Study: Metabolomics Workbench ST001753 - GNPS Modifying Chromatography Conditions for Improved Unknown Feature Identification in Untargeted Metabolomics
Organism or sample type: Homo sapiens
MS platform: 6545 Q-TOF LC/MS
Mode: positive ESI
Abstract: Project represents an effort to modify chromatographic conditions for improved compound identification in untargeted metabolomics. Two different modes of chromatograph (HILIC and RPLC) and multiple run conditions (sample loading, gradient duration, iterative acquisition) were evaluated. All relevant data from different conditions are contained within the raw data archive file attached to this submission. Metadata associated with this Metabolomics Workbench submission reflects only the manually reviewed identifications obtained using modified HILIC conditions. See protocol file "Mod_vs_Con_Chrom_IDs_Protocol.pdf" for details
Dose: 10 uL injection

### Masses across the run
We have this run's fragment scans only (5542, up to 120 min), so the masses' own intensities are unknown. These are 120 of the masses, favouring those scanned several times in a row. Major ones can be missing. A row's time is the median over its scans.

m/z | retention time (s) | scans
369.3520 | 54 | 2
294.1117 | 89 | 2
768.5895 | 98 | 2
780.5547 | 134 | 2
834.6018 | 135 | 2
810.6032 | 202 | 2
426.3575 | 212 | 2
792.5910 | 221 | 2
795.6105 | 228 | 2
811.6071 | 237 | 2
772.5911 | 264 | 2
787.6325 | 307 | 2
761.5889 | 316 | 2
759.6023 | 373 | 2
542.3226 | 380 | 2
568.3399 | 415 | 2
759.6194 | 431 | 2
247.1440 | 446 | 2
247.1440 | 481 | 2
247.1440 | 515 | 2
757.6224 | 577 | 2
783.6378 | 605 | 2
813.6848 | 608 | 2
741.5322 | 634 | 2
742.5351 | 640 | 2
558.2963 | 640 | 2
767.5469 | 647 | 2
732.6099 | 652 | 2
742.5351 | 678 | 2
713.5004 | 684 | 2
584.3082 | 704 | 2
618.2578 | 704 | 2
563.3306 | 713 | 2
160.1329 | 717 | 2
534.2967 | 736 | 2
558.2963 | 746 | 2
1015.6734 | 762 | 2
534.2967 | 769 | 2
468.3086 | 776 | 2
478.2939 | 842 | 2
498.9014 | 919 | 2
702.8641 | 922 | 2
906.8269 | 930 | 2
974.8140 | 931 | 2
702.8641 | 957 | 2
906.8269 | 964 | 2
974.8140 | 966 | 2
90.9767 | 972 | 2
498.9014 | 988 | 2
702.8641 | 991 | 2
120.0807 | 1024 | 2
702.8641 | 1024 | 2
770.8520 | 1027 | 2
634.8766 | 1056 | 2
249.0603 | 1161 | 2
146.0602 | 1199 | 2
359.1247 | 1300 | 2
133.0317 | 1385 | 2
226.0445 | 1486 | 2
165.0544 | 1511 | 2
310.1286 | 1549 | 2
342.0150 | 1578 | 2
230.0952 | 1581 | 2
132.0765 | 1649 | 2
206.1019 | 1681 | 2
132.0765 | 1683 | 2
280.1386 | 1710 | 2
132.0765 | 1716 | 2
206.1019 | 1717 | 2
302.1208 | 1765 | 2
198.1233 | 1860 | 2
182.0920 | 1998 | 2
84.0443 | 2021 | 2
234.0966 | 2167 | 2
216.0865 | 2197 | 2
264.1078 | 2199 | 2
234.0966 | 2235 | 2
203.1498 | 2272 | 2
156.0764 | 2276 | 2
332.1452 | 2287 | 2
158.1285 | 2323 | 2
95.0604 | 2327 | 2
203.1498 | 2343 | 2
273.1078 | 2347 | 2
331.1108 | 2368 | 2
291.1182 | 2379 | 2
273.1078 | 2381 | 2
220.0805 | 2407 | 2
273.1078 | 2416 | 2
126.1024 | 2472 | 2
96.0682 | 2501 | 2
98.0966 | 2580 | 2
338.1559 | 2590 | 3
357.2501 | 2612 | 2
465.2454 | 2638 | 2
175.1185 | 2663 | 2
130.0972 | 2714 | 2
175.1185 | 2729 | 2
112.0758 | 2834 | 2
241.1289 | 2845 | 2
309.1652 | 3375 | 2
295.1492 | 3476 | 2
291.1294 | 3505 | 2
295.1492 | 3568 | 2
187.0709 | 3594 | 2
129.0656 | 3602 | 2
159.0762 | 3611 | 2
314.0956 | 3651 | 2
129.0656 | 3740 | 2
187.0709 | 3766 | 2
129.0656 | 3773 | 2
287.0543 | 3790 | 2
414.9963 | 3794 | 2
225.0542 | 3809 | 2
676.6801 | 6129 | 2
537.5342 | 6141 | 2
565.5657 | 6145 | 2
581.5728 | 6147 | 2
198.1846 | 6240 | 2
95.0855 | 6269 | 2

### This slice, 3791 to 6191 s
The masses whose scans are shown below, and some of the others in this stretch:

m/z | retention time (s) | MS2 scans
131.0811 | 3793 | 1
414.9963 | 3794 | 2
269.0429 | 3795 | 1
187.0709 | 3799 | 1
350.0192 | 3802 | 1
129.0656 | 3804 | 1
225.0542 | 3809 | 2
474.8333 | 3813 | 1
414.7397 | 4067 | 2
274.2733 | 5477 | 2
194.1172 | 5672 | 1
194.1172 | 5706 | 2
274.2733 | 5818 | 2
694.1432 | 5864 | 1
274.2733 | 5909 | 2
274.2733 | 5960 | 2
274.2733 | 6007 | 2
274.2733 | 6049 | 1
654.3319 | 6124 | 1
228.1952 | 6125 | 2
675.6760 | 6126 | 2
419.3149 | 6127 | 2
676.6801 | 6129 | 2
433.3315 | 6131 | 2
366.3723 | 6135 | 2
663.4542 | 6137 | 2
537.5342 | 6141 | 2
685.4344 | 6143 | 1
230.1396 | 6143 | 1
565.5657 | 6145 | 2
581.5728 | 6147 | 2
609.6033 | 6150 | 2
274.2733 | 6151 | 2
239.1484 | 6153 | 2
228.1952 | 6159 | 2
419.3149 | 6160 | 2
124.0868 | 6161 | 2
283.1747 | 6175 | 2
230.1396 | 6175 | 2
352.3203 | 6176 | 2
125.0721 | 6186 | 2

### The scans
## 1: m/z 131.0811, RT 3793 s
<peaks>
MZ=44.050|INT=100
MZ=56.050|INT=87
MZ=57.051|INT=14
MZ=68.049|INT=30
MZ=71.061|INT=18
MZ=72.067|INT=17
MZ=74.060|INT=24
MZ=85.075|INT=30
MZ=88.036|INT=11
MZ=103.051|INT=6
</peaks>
Ion C5H11N2O2+, likely [M+H]+ of C5H10N2O2; structure open. Confidence 0.95. Class: Carboxylic acids and derivatives.
Structure candidates for C5H10N2O2 [M+H]+, most likely first: 2-imidazolidin-1-ylacetic acid, O=C(O)CN1CCNC1 (32%); other (68%)
Fragment ions: 44.050 = C2H6N+; 56.050 = C3H6N+; 68.049 = C4H6N+; 71.061 = C3H7N2+; 74.060 = C3H8NO+; 85.075 = C4H9N2+; 103.051 = C3H7N2O2+

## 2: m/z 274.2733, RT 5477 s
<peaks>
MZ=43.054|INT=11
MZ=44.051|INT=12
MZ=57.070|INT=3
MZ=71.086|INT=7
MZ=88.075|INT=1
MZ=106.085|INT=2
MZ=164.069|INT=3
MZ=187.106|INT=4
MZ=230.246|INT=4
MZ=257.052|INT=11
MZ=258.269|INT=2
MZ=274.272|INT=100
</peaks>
Ion formula C16H36NO2+; adduct and structure open. Confidence 1.00.
Fragment ions: 43.054 = C3H7+; 57.070 = C4H9+; 71.086 = C5H11+; 230.246 = C14H32NO+; 274.272 = precursor

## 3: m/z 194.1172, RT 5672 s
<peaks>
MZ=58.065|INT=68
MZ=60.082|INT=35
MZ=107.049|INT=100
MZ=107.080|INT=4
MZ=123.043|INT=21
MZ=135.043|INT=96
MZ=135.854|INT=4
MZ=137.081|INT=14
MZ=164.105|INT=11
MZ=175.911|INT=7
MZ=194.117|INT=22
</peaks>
Ion formula C11H16NO2+; adduct and structure open. Confidence 1.00.
Structure candidates for C11H16NO2 [M]+, most likely first: (4-carboxyphenyl)methyl-trimethylazanium, C[N+](C)(C)Cc1ccc(C(=O)O)cc1 (23%); other (77%)
Fragment ions: 58.065 = C3H8N+; 60.082 = C3H10N+; 107.049 = C7H7O+; 123.043 = C7H7O2+; 135.043 = C8H7O2+; 194.117 = precursor

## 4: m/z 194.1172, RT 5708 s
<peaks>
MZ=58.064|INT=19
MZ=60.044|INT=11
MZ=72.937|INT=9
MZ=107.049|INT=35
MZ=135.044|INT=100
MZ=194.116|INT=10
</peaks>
Ion C11H16NO2+, likely [M+H]+ of C11H15NO2; structure open. Confidence 0.96.
Fragment ions: 58.064 = C3H8N+; 60.044 = C2H6NO+; 107.049 = C7H7O+; 135.044 = C8H7O2+; 194.116 = precursor

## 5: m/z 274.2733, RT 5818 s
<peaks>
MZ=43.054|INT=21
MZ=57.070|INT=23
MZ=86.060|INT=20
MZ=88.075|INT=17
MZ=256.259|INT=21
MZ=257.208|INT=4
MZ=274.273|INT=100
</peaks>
Ion formula C16H36NO2+; adduct and structure open. Confidence 1.00.
Fragment ions: 43.054 = C3H7+; 57.070 = C4H9+; 274.273 = precursor

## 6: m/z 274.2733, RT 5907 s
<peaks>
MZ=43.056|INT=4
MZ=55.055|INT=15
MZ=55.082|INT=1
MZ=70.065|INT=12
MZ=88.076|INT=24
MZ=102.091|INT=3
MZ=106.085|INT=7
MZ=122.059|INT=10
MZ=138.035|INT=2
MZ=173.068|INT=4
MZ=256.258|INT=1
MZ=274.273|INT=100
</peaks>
Ion formula C16H36NO2+; adduct and structure open. Confidence 1.00. Class: Fatty Acyls.
Fragment ions: 55.055 = C4H7+; 274.273 = precursor

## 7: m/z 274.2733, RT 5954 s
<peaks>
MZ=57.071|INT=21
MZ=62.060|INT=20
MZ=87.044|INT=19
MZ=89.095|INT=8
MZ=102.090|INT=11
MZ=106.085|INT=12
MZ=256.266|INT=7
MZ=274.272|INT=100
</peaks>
Ion C16H36NO2+, likely [M+H]+ of C16H35NO2; structure open. Confidence 0.96.
Structure candidates, most likely first: Lauryldiethanolamine, CCCCCCCCCCCCN(CCO)CCO as [M+H]+ (38%); Methyl pentadecanoate, CCCCCCCCCCCCCCC(=O)OC as [M+NH4]+ (4%); other (58%)
Fragment ions: 57.071 = C4H9+; 62.060 = C2H8NO+; 87.044 = C4H7O2+; 89.095 = C5H13O+; 102.090 = C5H12NO+; 274.272 = precursor

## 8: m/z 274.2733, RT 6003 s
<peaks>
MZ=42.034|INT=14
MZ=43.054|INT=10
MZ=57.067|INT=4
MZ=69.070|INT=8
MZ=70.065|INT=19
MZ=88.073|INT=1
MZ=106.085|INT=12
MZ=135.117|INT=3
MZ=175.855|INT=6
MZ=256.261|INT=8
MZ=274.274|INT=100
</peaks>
Ion formula C16H36NO2+; adduct and structure open. Confidence 1.00. Class: Fatty Acyls.
Fragment ions: 43.054 = C3H7+; 69.070 = C5H9+; 135.117 = C10H15+; 274.274 = precursor

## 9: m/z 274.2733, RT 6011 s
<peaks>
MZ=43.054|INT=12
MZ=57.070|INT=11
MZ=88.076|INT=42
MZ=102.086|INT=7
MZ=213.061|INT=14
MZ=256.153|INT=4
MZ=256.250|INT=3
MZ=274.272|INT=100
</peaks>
Ion formula C16H36NO2+; adduct and structure open. Confidence 1.00.
Fragment ions: 43.054 = C3H7+; 57.070 = C4H9+; 88.076 = C4H10NO+; 274.272 = precursor

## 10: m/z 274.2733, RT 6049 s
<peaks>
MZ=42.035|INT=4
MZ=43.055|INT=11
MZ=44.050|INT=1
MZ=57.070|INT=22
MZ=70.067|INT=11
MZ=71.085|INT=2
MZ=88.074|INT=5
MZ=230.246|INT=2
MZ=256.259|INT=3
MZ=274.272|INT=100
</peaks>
Ion formula C16H36NO2+; adduct and structure open. Confidence 1.00.
Structure candidates, most likely first: Lauryldiethanolamine, CCCCCCCCCCCCN(CCO)CCO as [M+H]+ (19%); Palmitic acid, CCCCCCCCCCCCCCCC(=O)O as [M+NH4]+ (12%); other (69%)
Fragment ions: 43.055 = C3H7+; 44.050 = C2H6N+; 57.070 = C4H9+; 71.085 = C5H11+; 88.074 = C4H10NO+; 230.246 = C14H32NO+; 274.272 = precursor

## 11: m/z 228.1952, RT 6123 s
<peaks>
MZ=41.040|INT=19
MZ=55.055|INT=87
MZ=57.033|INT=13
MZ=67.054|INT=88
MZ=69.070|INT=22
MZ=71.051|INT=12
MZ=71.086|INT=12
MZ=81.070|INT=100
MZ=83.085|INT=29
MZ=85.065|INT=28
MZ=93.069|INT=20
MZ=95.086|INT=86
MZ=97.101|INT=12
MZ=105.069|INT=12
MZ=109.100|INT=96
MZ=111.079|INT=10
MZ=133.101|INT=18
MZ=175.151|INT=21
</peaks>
Ion formula C13H26NO2+; adduct and structure open. Confidence 0.98.
Fragment ions: 41.040 = C3H5+; 55.055 = C4H7+; 57.033 = C3H5O+; 67.054 = C5H7+; 69.070 = C5H9+; 71.086 = C5H11+; 81.070 = C6H9+; 83.085 = C6H11+; 85.065 = C5H9O+; 93.069 = C7H9+; 95.086 = C7H11+; 97.101 = C7H13+; 105.069 = C8H9+; 109.100 = C8H13+; 133.101 = C10H13+

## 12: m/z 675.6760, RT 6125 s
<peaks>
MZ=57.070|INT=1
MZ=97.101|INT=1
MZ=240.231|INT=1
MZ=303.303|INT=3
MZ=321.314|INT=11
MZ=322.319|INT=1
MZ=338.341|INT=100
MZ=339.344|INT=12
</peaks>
Ion formula C44H87N2O2+; adduct and structure open. Confidence 0.99. Class: Fatty Acyls.
Fragment ions: 321.314 = C22H41O+; 338.341 = C22H44NO+

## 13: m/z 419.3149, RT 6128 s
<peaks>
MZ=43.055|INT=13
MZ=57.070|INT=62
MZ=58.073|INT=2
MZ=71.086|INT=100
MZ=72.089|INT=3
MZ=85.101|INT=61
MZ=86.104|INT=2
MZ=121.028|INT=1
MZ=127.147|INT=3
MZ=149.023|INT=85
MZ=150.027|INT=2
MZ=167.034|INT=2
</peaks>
Neutral formula C26H42O4 ([M+H]+); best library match Bis(3,5,5-trimethylhexyl) phthalate, SMILES CC(CCOC(=O)c1ccccc1C(=O)OCCC(C)CC(C)(C)C)CC(C)(C)C. Stereochemistry is not determined.
Fragment ions: 43.055 = C3H7+; 57.070 = C4H9+; 71.086 = C5H11+; 85.101 = C6H13+; 127.147 = C9H19+; 149.023 = C8H5O3+; 167.034 = C8H7O4+

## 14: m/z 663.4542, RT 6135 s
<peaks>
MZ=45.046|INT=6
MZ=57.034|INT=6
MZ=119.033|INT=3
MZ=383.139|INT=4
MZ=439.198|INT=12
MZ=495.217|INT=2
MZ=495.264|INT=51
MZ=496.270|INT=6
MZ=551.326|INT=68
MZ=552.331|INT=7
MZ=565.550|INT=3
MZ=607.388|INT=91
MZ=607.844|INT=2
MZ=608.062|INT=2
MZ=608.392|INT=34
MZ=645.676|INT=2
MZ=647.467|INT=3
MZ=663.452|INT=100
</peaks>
Putatively Tris(2,4-di-tert-butylphenyl)phosphate (C42H63O4P, [M+H]+): CC(C)(C)c1ccc(OP(=O)(Oc2ccc(C(C)(C)C)cc2C(C)(C)C)Oc2ccc(C(C)(C)C)cc2C(C)(C)C)c(C(C)(C)C)c1. Compound class: Organic phosphoric acids and derivatives.
Fragment ions: 383.139 = C22H24O4P+; 495.264 = C30H40O4P+; 551.326 = C34H48O4P+; 607.388 = C38H56O4P+; 663.452 = precursor

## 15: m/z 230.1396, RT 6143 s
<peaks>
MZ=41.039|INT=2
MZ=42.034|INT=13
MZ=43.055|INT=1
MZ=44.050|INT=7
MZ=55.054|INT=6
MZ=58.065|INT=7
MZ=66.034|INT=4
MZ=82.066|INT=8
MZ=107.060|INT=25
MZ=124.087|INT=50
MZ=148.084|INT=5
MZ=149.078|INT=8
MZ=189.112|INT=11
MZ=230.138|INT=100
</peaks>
Ion formula C12H16N5+; adduct and structure open. Confidence 0.94.
Fragment ions: 42.034 = C2H4N+; 44.050 = C2H6N+; 55.054 = C4H7+; 58.065 = C3H8N+; 66.034 = C4H4N+; 82.066 = C5H8N+; 107.060 = C6H7N2+; 124.087 = C6H10N3+; 189.112 = C10H13N4+; 230.138 = precursor

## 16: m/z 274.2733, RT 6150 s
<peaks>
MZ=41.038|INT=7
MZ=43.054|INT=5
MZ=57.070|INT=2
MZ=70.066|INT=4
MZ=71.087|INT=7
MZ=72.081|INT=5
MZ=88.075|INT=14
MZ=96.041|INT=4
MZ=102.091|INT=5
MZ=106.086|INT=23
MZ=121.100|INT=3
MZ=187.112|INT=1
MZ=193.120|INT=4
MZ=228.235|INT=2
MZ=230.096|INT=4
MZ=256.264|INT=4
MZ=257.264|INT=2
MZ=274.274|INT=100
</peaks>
Ion formula C16H36NO2+; adduct and structure open. Confidence 1.00. Class: Organonitrogen compounds.
Fragment ions: 41.038 = C3H5+; 43.054 = C3H7+; 57.070 = C4H9+; 70.066 = C4H8N+; 71.087 = C5H11+; 72.081 = C4H10N+; 88.075 = C4H10NO+; 102.091 = C5H12NO+; 106.086 = C4H12NO2+; 121.100 = C9H13+; 256.264 = C16H34NO+; 274.274 = precursor

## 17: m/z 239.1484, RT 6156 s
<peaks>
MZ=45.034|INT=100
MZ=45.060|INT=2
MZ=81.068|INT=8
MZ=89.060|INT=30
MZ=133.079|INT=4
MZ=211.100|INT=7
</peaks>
Ion C10H23O6+, likely [M+H]+ of C10H22O6; structure open. Confidence 0.98. Class: Organooxygen compounds.
Fragment ions: 45.034 = C2H5O+; 89.060 = C4H9O2+

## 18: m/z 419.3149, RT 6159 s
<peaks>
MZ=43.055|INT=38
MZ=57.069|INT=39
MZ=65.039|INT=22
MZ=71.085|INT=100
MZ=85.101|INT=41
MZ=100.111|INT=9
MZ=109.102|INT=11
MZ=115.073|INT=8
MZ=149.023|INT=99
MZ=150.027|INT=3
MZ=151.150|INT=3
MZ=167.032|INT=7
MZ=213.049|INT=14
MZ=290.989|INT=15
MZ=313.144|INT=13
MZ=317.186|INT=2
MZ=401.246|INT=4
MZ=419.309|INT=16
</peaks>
Level 3: C26H42O4 | [M+H]+ | Bis(3,5,5-trimethylhexyl) phthalate or isomer | CC(CCOC(=O)c1ccccc1C(=O)OCCC(C)CC(C)(C)C)CC(C)(C)C Ambiguous: Diisononyl phthalate (CC(C)CCCCCCOC(=O)c1ccccc1C(=O)OCCCCCCC(C)C) fits too.
Fragment ions: 43.055 = C3H7+; 57.069 = C4H9+; 71.085 = C5H11+; 85.101 = C6H13+; 149.023 = C8H5O3+

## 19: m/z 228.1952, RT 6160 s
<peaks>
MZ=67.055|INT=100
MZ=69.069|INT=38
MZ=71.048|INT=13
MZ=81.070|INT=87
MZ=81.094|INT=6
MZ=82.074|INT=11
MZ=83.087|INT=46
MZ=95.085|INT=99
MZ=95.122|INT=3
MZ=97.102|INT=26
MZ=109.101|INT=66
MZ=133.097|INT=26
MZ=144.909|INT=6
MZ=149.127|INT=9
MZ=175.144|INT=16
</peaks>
Ion formula C13H26NO2+; adduct and structure open. Confidence 1.00.
Fragment ions: 67.055 = C5H7+; 69.069 = C5H9+; 71.048 = C4H7O+; 81.070 = C6H9+; 83.087 = C6H11+; 95.085 = C7H11+; 97.102 = C7H13+; 109.101 = C8H13+

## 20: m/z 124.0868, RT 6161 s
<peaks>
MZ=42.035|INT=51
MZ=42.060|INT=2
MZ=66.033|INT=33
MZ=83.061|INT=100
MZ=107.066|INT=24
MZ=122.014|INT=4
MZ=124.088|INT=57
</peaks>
Ion formula C6H10N3+; adduct and structure open. Confidence 1.00.
Fragment ions: 42.035 = C2H4N+; 66.033 = C4H4N+; 83.061 = C4H7N2+; 124.088 = precursor

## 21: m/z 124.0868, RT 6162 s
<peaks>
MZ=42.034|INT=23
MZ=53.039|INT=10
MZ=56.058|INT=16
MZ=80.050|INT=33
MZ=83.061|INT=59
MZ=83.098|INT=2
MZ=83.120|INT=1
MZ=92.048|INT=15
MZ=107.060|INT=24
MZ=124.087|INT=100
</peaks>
Ion formula C6H10N3+; adduct and structure open. Confidence 1.00.
Fragment ions: 42.034 = C2H4N+; 53.039 = C4H5+; 80.050 = C5H6N+; 83.061 = C4H7N2+; 107.060 = C6H7N2+; 124.087 = precursor

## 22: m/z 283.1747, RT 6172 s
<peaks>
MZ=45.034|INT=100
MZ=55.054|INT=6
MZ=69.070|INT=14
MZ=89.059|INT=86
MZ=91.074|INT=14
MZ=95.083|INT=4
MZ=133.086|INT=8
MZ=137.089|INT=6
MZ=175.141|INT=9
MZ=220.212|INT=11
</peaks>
Hexaethylene glycol, OCCOCCOCCOCCOCCOCCO or a close isomer (C12H26O7, [M+H]+). Confidence 0.92. Class: Organooxygen compounds.
Structure candidates for C12H26O7 [M+H]+, most likely first: Hexaethylene glycol, OCCOCCOCCOCCOCCOCCO (46%); other (54%)
Fragment ions: 45.034 = C2H5O+; 55.054 = C4H7+; 69.070 = C5H9+; 89.059 = C4H9O2+; 91.074 = C4H11O2+; 133.086 = C6H13O3+

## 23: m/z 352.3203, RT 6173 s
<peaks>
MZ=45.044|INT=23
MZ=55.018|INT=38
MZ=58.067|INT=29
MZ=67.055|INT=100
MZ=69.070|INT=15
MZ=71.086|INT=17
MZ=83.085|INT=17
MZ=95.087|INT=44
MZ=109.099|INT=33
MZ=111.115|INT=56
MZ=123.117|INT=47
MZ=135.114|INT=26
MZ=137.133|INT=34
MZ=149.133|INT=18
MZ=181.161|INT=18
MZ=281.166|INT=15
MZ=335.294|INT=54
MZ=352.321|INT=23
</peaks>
Ion formula C22H42NO2+; adduct and structure open. Confidence 1.00.
Fragment ions: 55.018 = C3H3O+; 67.055 = C5H7+; 69.070 = C5H9+; 71.086 = C5H11+; 83.085 = C6H11+; 95.087 = C7H11+; 123.117 = C9H15+; 137.133 = C10H17+; 149.133 = C11H17+; 335.294 = C22H39O2+; 352.321 = precursor

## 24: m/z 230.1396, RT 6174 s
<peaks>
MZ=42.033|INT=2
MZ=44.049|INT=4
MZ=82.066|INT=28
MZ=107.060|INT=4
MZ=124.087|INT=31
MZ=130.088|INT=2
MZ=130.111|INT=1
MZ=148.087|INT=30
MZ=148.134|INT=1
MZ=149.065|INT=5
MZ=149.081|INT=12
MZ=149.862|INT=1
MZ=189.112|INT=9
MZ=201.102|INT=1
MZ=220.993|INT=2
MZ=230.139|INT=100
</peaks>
Ion formula C12H16N5+; adduct and structure open. Confidence 0.94. Class: Diazines.
Fragment ions: 42.033 = C2H4N+; 44.049 = C2H6N+; 82.066 = C5H8N+; 107.060 = C6H7N2+; 124.087 = C6H10N3+; 148.087 = C8H10N3+; 149.081 = C7H9N4+; 189.112 = C10H13N4+; 230.139 = precursor

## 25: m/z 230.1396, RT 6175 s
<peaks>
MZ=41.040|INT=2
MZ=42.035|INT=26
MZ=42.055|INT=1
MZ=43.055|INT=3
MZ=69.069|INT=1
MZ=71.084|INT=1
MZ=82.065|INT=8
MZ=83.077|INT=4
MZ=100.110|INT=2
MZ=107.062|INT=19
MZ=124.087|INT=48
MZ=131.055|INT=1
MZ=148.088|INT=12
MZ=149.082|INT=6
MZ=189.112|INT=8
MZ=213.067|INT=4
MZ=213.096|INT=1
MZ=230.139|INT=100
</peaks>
Ion formula C12H16N5+; adduct and structure open. Confidence 0.94. Class: Diazines.
Fragment ions: 42.035 = C2H4N+; 43.055 = C3H7+; 82.065 = C5H8N+; 124.087 = C6H10N3+; 148.088 = C8H10N3+; 149.082 = C7H9N4+; 189.112 = C10H13N4+; 230.139 = precursor

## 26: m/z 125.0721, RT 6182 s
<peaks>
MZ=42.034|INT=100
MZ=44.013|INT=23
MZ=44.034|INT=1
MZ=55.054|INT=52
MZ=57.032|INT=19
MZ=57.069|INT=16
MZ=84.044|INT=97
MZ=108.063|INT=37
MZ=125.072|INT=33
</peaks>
Ion formula C6H9N2O+; adduct and structure open. Confidence 0.91.
Fragment ions: 42.034 = C2H4N+; 44.013 = CH2NO+; 55.054 = C4H7+; 57.032 = C3H5O+; 57.069 = C4H9+; 84.044 = C4H6NO+; 125.072 = precursor

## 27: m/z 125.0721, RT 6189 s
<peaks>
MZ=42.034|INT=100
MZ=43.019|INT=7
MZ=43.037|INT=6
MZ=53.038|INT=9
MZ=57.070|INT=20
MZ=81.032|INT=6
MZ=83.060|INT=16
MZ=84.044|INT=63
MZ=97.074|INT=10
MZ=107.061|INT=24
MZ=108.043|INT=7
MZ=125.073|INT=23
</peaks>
Ion formula C6H9N2O+; adduct and structure open. Confidence 0.91.
Fragment ions: 42.034 = C2H4N+; 43.019 = C2H3O+; 53.038 = C4H5+; 57.070 = C4H9+; 81.032 = C5H5O+; 83.060 = C4H7N2+; 84.044 = C4H6NO+; 107.061 = C6H7N2+

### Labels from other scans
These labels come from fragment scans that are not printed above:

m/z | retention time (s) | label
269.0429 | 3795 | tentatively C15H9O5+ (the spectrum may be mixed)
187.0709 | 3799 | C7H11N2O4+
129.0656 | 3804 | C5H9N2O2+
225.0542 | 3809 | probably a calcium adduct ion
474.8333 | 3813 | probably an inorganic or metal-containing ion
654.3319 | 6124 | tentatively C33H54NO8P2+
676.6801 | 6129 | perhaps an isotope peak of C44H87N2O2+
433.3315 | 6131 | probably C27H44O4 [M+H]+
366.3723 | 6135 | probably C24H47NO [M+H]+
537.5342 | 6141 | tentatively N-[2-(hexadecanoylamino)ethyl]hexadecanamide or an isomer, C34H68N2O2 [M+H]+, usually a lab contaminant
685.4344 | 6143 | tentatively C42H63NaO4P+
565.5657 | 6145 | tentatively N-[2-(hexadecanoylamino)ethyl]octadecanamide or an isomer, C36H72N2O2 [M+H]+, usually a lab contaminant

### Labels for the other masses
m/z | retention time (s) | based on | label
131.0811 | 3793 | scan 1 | probably C5H10N2O2 [M+H]+
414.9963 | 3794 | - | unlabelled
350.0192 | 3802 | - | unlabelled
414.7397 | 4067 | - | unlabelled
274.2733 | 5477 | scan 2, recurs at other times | C16H36NO2+ (perhaps background, or a peak's tail)
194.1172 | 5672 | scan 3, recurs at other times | C11H16NO2+ (perhaps background, or a peak's tail)
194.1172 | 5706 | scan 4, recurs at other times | probably C11H15NO2 [M+H]+ (perhaps background, or a peak's tail)
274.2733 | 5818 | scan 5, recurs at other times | C16H36NO2+ (perhaps background, or a peak's tail)
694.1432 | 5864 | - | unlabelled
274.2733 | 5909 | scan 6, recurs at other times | C16H36NO2+ (perhaps background, or a peak's tail)
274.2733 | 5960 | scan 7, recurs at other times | probably C16H35NO2 [M+H]+ (perhaps background, or a peak's tail)
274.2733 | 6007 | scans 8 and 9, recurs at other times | C16H36NO2+ (perhaps background, or a peak's tail)
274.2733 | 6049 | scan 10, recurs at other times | C16H36NO2+ (perhaps background, or a peak's tail)
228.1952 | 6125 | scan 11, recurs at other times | C13H26NO2+ (perhaps background, or a peak's tail)
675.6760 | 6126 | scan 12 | C44H87N2O2+
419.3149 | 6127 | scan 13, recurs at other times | putatively Bis(3,5,5-trimethylhexyl) phthalate or an isomer, C26H42O4 [M+H]+, usually a lab contaminant (perhaps background, or a peak's tail)
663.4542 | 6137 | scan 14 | putatively Tris(2,4-di-tert-butylphenyl)phosphate, C42H63O4P [M+H]+, usually a lab contaminant
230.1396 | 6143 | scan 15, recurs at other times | C12H16N5+ (perhaps background, or a peak's tail)
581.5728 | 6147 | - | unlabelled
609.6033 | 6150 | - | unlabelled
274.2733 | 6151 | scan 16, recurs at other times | C16H36NO2+ (perhaps background, or a peak's tail)
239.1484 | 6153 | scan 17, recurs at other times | probably C10H22O6 [M+H]+ (perhaps background, or a peak's tail)
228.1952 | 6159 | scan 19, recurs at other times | C13H26NO2+ (perhaps background, or a peak's tail)
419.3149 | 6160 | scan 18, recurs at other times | tentatively Bis(3,5,5-trimethylhexyl) phthalate or an isomer, C26H42O4 [M+H]+, usually a lab contaminant (perhaps background, or a peak's tail)
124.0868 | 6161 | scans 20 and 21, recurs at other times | C6H10N3+ (perhaps background, or a peak's tail)
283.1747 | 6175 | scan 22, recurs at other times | Hexaethylene glycol or an isomer, C12H26O7 [M+H]+, usually a lab contaminant (perhaps background, or a peak's tail)
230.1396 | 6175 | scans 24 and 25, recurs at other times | C12H16N5+ (perhaps background, or a peak's tail)
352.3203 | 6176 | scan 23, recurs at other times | C22H42NO2+ (perhaps background, or a peak's tail)
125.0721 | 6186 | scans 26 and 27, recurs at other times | C6H9N2O+ (perhaps background, or a peak's tail)